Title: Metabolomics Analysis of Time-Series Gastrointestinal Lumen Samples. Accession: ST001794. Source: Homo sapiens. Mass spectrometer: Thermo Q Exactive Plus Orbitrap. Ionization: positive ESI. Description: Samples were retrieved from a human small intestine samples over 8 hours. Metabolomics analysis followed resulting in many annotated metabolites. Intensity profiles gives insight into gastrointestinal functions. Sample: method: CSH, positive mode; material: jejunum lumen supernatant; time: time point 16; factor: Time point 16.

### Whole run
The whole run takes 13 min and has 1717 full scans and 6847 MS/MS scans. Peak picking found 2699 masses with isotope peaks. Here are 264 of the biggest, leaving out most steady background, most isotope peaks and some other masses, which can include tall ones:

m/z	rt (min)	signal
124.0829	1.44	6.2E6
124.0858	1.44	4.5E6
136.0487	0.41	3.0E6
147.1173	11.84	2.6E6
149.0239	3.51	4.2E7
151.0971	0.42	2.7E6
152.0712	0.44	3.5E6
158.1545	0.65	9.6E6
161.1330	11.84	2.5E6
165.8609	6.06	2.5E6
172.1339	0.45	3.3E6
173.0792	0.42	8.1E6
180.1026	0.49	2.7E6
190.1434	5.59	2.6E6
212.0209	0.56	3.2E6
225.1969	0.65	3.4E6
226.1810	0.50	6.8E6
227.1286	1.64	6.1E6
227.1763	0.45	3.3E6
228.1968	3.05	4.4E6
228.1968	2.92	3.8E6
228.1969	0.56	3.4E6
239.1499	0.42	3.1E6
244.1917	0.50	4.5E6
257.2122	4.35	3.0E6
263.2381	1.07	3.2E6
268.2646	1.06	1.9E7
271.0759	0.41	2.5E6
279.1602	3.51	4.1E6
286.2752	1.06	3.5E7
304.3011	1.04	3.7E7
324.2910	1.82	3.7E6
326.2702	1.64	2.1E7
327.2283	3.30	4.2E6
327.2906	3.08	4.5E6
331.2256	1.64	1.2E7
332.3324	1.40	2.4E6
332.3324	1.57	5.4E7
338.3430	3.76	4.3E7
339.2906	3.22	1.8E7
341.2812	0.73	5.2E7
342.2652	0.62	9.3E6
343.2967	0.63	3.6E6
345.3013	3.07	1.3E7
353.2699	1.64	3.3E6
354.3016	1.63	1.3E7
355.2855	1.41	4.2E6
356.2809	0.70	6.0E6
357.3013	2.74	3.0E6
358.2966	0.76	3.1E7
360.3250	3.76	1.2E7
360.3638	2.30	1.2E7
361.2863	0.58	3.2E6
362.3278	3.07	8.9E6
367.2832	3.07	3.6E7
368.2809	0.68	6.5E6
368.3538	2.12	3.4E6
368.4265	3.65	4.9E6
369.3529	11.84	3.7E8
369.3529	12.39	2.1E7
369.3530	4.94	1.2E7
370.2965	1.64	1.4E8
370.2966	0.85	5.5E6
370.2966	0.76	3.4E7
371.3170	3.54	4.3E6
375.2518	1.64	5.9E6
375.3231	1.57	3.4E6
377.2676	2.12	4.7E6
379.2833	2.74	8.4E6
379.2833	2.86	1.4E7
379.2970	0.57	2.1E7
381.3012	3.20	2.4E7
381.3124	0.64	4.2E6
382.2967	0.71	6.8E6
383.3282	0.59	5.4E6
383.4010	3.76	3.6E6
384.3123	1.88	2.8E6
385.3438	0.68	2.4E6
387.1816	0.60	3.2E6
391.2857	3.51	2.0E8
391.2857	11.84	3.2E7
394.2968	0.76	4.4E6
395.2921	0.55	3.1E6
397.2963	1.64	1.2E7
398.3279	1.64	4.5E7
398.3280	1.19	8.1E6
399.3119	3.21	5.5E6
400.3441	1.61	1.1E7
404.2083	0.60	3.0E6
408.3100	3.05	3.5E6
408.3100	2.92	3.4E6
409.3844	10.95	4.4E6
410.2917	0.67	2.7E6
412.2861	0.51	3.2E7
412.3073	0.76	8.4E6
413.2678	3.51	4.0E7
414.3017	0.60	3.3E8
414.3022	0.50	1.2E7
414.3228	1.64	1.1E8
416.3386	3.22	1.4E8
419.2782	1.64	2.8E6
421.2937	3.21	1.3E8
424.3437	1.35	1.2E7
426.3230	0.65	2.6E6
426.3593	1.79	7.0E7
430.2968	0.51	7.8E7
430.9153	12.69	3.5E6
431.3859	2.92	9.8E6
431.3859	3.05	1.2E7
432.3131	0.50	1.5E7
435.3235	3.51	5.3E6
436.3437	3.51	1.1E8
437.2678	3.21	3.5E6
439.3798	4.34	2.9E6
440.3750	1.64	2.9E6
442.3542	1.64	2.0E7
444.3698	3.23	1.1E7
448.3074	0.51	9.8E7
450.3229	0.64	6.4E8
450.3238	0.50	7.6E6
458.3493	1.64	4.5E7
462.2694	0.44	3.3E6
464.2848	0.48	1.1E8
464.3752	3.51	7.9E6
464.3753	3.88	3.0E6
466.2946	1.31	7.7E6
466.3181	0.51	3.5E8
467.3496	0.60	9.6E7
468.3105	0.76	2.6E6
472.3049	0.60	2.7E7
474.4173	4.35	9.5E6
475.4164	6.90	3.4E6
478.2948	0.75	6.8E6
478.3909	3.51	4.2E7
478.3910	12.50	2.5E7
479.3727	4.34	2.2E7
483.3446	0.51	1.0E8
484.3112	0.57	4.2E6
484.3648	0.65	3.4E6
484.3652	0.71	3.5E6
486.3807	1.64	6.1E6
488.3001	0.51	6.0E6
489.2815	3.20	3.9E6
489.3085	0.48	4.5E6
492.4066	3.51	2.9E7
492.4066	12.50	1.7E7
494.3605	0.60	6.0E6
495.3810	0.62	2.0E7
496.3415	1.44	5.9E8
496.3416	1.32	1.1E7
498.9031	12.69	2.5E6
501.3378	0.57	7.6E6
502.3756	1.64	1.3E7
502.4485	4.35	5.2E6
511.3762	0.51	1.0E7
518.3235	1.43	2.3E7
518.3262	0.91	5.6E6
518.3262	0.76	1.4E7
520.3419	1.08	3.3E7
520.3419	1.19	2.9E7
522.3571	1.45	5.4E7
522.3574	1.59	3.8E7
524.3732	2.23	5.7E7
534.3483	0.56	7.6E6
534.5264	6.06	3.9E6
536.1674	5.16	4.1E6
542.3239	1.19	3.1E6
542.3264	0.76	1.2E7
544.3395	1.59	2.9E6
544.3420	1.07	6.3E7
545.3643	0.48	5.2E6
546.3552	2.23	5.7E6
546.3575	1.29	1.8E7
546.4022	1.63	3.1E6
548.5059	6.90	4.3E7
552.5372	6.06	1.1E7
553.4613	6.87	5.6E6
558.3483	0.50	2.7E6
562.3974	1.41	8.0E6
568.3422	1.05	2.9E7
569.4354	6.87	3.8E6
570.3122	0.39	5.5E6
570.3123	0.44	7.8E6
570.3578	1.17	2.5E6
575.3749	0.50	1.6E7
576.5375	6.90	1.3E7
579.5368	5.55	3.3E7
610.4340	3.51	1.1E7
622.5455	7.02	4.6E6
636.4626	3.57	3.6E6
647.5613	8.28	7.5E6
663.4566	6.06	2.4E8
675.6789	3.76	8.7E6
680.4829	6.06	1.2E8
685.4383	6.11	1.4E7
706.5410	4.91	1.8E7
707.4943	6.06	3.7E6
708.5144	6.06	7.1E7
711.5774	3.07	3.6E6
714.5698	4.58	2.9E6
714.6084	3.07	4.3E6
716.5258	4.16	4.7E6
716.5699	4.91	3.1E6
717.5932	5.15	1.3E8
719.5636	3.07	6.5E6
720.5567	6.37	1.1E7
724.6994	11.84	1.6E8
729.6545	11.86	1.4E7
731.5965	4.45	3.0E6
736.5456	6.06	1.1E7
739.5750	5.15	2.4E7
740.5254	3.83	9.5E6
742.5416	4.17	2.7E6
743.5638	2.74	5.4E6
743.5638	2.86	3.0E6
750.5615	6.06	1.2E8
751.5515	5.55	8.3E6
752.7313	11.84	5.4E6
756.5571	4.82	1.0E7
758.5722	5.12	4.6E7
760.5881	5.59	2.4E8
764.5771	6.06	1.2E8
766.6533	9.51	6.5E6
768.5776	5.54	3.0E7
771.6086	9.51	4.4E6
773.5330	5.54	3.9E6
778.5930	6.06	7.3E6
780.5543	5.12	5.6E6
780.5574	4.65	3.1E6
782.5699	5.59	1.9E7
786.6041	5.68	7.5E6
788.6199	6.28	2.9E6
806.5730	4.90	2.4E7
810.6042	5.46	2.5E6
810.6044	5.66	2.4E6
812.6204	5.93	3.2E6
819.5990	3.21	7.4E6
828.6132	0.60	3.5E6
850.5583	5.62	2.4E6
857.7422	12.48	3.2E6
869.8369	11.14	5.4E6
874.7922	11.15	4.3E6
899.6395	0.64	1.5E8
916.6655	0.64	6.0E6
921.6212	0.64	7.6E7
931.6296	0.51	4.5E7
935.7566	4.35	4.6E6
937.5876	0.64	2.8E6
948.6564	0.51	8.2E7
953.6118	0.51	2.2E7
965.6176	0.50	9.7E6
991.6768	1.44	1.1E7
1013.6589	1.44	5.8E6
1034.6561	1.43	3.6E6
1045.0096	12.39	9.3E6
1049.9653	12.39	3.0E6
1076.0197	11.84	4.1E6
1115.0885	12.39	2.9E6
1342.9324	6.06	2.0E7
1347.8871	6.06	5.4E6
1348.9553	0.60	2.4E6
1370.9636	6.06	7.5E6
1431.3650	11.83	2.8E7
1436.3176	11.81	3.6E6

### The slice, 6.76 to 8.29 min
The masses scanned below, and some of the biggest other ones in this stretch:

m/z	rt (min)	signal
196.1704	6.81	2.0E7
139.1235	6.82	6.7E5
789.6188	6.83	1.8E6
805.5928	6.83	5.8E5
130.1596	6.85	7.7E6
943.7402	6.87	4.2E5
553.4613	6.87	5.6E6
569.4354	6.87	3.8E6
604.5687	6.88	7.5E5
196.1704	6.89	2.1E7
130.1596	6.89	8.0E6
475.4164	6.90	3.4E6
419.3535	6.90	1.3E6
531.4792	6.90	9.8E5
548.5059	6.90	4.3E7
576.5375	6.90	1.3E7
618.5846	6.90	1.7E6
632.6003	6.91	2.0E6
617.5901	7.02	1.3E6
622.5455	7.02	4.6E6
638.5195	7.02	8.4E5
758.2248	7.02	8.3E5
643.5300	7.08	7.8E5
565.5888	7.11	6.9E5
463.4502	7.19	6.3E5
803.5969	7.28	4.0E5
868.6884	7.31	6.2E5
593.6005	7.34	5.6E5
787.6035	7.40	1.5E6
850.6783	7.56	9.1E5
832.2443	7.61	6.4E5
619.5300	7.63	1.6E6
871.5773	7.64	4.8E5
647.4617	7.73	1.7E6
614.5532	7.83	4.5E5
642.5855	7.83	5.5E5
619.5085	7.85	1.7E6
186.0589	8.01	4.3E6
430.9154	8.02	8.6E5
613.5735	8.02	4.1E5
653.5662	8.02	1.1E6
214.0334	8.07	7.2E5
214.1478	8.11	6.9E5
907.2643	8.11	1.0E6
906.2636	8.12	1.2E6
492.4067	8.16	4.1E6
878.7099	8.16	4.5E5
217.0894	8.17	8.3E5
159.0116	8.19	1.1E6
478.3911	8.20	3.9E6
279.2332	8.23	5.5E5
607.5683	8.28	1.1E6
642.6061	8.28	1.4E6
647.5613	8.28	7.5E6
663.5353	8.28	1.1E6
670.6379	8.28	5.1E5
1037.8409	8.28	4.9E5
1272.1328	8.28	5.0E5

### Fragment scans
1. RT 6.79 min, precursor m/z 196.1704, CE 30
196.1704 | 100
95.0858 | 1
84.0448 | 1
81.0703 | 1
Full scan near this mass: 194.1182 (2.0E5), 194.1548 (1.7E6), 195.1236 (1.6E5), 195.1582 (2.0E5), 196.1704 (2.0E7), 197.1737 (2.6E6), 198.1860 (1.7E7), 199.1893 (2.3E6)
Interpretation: The ion is C12H22NO+.
Peaks: 81.0703 C6H9+ (loss of C6H13NO) | 84.0448 C4H6NO+ (loss of C8H16) | 95.0858 C7H11+ (loss of C5H11NO) | 196.1704 C12H22NO+ (precursor)

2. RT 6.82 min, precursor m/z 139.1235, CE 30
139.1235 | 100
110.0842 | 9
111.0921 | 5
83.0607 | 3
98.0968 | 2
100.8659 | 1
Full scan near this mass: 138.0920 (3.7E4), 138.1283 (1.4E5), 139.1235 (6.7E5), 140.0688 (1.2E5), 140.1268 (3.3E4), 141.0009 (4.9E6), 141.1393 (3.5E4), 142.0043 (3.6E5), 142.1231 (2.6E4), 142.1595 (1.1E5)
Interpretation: C8H15N2+; most likely C8H14N2 as [M+H]+. No structure assigned.
Peaks: 83.0607 C4H7N2+ (loss of C4H8) | 98.0968 C6H12N+ (loss of C2H3N) | 111.0921 C6H11N2+ (loss of C2H4) | 139.1235 C8H15N2+ (precursor)

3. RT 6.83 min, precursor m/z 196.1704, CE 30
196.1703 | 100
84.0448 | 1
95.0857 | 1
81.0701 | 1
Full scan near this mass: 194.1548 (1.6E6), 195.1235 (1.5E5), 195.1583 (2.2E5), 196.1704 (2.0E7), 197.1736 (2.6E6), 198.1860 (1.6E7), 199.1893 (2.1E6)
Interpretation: The ion is C12H22NO+.
Peaks: 81.0701 C6H9+ (loss of C6H13NO) | 84.0448 C4H6NO+ (loss of C8H16) | 95.0857 C7H11+ (loss of C5H11NO) | 196.1703 C12H22NO+ (precursor)

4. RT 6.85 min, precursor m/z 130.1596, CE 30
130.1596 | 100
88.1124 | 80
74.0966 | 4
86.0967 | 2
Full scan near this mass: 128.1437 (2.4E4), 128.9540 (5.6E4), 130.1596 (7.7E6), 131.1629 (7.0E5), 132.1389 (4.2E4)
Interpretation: The ion is C8H20N+.
Peaks: 74.0966 C4H12N+ (loss of C4H8) | 88.1124 C5H14N+ (loss of C3H6) | 130.1596 C8H20N+ (precursor)

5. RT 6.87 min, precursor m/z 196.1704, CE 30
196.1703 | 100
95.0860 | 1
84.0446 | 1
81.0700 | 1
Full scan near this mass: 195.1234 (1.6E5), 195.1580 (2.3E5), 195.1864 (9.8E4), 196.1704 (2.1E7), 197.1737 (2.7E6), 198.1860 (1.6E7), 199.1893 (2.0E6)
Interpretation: The ion is C12H22NO+.
Peaks: 81.0700 C6H9+ (loss of C6H13NO) | 84.0446 C4H6NO+ (loss of C8H16) | 95.0860 C7H11+ (loss of C5H11NO) | 196.1703 C12H22NO+ (precursor)

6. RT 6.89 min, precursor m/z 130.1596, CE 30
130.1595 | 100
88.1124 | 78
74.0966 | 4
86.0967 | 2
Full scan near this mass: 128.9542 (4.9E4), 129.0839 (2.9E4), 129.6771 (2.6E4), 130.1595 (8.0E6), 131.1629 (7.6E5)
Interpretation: The ion is C8H20N+. Likely class: Organonitrogen compounds.
Peaks: 74.0966 C4H12N+ (loss of C4H8) | 88.1124 C5H14N+ (loss of C3H6) | 130.1595 C8H20N+ (precursor)

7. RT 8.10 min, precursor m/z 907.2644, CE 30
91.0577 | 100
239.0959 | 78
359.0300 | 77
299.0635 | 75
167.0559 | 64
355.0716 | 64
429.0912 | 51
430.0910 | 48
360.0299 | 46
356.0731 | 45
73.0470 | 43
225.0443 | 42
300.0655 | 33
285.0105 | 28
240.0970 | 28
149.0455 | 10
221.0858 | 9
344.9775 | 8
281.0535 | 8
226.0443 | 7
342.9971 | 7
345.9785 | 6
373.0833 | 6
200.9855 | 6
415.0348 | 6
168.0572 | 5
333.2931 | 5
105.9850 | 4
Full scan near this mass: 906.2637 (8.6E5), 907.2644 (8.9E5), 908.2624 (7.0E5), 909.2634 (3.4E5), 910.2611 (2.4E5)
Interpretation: Likely siloxane background ion.

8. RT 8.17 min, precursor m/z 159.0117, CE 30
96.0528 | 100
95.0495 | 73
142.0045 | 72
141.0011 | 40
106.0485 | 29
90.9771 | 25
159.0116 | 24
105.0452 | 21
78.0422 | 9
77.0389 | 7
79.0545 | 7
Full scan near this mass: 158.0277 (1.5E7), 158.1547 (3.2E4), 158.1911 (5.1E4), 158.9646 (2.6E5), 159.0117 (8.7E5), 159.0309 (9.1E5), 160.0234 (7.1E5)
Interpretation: The ion is C6H7O3S+. Some main peaks are unassigned, so the spectrum may be mixed. The spectrum may be mixed.

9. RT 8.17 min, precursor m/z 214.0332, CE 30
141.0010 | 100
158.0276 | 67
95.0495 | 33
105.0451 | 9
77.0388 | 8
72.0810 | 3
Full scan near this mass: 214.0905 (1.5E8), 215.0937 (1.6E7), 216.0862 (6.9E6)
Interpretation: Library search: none. No confident formula. The spectrum may be mixed.

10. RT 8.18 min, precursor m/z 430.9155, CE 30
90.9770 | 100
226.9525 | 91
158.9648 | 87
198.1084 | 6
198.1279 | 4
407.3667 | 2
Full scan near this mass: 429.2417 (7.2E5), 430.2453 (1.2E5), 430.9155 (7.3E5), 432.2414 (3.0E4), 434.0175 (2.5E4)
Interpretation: Likely salt cluster ion.

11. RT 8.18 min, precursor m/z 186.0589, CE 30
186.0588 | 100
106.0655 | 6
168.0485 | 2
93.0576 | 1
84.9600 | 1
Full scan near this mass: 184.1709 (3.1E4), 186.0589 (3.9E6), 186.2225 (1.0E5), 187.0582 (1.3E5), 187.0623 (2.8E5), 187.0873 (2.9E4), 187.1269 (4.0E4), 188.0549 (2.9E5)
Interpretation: Best ion formula, uncertain: C8H12NO2S+. This spectrum alone may not be enough to confirm it.
Peaks: 93.0576 C6H7N+• | 106.0655 C7H8N+ (loss of CH4O2S) | 168.0485 C8H10NOS+ (loss of H2O) | 186.0588 C8H12NO2S+ (precursor)

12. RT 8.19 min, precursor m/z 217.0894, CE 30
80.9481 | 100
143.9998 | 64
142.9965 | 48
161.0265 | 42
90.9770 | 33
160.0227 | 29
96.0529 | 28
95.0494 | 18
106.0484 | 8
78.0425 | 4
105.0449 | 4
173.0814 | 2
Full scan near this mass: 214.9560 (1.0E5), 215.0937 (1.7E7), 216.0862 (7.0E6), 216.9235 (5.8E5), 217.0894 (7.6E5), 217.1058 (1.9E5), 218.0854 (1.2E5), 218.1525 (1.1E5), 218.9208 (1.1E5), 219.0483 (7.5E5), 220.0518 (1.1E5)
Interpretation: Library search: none. No confident formula. Losses from the precursor: C4H8 to 161.0265. Fragments with one fitting formula: 95.0494 C6H7O+. The spectrum may be mixed.

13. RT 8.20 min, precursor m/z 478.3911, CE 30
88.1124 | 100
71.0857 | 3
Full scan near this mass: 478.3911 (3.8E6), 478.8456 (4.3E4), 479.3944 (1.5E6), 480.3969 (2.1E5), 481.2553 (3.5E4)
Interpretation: Best ion formula, uncertain: C29H52NO4+.
Peaks: 88.1124 C5H14N+

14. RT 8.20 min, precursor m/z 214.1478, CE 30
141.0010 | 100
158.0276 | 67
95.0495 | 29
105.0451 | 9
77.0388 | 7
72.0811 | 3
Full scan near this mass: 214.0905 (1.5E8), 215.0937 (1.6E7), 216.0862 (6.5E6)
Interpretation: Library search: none. No confident formula. The spectrum may be mixed.

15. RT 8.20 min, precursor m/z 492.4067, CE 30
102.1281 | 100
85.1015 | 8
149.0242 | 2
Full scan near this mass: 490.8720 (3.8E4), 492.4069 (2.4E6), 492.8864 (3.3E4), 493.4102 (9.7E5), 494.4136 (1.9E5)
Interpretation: Best ion formula, uncertain: C30H54NO4+.
Peaks: 85.1015 C6H13+

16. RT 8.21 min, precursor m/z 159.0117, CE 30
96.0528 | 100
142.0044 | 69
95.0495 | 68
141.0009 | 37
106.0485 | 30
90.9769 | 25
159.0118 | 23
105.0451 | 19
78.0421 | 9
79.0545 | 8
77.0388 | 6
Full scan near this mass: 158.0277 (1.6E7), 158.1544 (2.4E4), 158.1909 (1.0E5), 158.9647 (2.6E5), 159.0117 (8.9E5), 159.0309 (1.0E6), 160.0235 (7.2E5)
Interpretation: The ion is C6H7O3S+. Some main peaks are unassigned, so the spectrum may be mixed. The spectrum may be mixed.

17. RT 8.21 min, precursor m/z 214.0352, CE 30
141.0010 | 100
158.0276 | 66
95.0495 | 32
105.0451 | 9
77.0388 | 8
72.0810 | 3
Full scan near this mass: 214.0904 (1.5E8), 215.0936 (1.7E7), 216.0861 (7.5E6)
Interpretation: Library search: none. No confident formula. The spectrum may be mixed.

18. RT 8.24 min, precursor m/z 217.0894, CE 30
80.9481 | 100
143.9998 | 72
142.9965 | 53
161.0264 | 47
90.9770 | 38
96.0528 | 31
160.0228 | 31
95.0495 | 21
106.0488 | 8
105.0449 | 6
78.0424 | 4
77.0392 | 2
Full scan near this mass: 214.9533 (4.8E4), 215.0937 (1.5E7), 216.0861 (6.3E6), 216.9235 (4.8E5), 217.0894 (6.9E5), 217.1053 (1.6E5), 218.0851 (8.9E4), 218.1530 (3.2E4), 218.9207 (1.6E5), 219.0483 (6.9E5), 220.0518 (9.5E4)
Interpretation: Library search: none. No confident formula. Losses from the precursor: C4H8 to 161.0264. Fragments with one fitting formula: 95.0495 C6H7O+.

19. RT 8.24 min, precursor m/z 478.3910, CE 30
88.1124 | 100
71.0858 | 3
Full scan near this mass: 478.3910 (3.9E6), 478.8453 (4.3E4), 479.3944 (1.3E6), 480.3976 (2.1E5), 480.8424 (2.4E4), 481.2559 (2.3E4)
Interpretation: Best ion formula, uncertain: C29H52NO4+.
Peaks: 88.1124 C5H14N+

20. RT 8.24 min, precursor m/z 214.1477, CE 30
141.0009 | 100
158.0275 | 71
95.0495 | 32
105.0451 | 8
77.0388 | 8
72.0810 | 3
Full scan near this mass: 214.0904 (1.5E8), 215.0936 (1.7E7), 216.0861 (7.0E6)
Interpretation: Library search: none. No confident formula. The spectrum may be mixed.

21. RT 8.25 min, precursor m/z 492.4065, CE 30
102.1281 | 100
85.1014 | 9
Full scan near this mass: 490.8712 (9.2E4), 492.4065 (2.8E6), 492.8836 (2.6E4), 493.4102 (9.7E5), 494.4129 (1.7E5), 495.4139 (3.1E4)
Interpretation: Best ion formula, uncertain: C30H54NO4+.
Peaks: 85.1014 C6H13+ | 102.1281 C6H16N+

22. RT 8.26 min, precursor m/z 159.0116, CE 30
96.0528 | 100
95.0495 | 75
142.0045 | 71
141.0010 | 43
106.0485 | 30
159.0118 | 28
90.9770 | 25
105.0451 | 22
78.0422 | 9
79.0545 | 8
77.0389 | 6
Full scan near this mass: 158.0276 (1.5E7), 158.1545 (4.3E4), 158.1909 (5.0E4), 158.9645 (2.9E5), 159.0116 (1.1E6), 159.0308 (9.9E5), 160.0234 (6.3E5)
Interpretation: The ion is C6H7O3S+. Some main peaks are unassigned, so the spectrum may be mixed. The spectrum may be mixed.

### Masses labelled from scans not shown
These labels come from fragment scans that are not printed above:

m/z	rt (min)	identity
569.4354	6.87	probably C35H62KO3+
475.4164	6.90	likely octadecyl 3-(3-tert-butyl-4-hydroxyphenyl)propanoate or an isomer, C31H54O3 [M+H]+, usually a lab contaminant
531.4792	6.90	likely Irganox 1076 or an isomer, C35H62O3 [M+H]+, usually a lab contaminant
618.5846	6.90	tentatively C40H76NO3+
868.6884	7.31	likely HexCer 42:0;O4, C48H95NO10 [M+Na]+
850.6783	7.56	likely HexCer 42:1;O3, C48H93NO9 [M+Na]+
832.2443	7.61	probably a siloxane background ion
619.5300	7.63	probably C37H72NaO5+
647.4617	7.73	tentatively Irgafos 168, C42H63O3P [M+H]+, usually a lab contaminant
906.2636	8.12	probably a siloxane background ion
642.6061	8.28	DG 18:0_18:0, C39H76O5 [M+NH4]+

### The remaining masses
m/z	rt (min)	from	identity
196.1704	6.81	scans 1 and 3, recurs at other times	C12H22NO+ (perhaps background, or a peak's tail)
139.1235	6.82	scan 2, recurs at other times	probably C8H14N2 [M+H]+ (perhaps background, or a peak's tail)
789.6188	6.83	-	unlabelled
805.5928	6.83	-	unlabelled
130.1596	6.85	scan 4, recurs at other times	C8H20N+ (perhaps background, or a peak's tail)
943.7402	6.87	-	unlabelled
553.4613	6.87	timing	probably [M+Na]+ of the molecule that gives 569.4354 (C35H62O3)
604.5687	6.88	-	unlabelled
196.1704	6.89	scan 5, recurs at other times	C12H22NO+ (perhaps background, or a peak's tail)
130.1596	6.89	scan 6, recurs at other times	C8H20N+ (perhaps background, or a peak's tail)
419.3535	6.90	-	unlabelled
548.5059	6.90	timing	probably [M+NH4]+ of the molecule that gives 531.4792 (likely Irganox 1076 or an isomer), usually a lab contaminant
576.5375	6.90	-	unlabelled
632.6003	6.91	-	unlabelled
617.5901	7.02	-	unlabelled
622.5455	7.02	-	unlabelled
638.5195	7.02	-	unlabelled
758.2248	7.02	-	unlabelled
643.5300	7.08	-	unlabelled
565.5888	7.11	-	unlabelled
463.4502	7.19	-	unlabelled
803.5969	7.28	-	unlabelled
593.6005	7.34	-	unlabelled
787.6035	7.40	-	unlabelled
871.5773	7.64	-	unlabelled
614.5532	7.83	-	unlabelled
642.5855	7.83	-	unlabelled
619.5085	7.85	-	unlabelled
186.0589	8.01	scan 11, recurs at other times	tentatively C8H12NO2S+ (perhaps background, or a peak's tail)
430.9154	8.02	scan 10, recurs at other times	probably a salt cluster ion (perhaps background, or a peak's tail)
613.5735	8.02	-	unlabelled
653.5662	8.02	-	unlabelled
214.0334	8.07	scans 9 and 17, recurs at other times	unlabelled (perhaps background, or a peak's tail)
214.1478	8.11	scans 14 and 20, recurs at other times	unlabelled (perhaps background, or a peak's tail)
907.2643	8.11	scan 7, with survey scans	probably an isotope peak of 906.2636
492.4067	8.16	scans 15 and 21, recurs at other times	tentatively C30H54NO4+ (perhaps background, or a peak's tail)
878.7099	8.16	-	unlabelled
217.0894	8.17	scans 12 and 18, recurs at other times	unlabelled (perhaps background, or a peak's tail)
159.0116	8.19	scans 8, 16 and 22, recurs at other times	probably C6H7O3S+ (the spectrum may be mixed) (perhaps background, or a peak's tail)
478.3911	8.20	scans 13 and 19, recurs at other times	tentatively C29H52NO4+ (perhaps background, or a peak's tail)
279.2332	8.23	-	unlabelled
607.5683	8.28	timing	probably [M+H-H2O]+ of the molecule that gives 642.6061 (DG 18:0_18:0)
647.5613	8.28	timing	probably [M+Na]+ of the molecule that gives 642.6061 (DG 18:0_18:0)
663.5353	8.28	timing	probably [M+K]+ of the molecule that gives 642.6061 (DG 18:0_18:0)
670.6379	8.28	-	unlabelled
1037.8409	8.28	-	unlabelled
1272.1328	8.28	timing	probably [2M+Na]+ of the molecule that gives 642.6061 (DG 18:0_18:0)

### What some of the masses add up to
- At 6.87 min, 2 masses probably come from one molecule, C35H62O3: 569.4354 [M+K]+ and 553.4613 [M+Na]+.
- At 6.90 min, 2 masses probably come from one molecule, likely Irganox 1076 or an isomer (C35H62O3), usually a lab contaminant: 531.4792 [M+H]+ and 548.5059 [M+NH4]+.
- At 8.28 min, 5 masses probably come from one molecule, DG 18:0_18:0 (C39H76O5): 642.6061 [M+NH4]+, 647.5613 [M+Na]+, 663.5353 [M+K]+, 607.5683 [M+H-H2O]+ and 1272.1328 [2M+Na]+.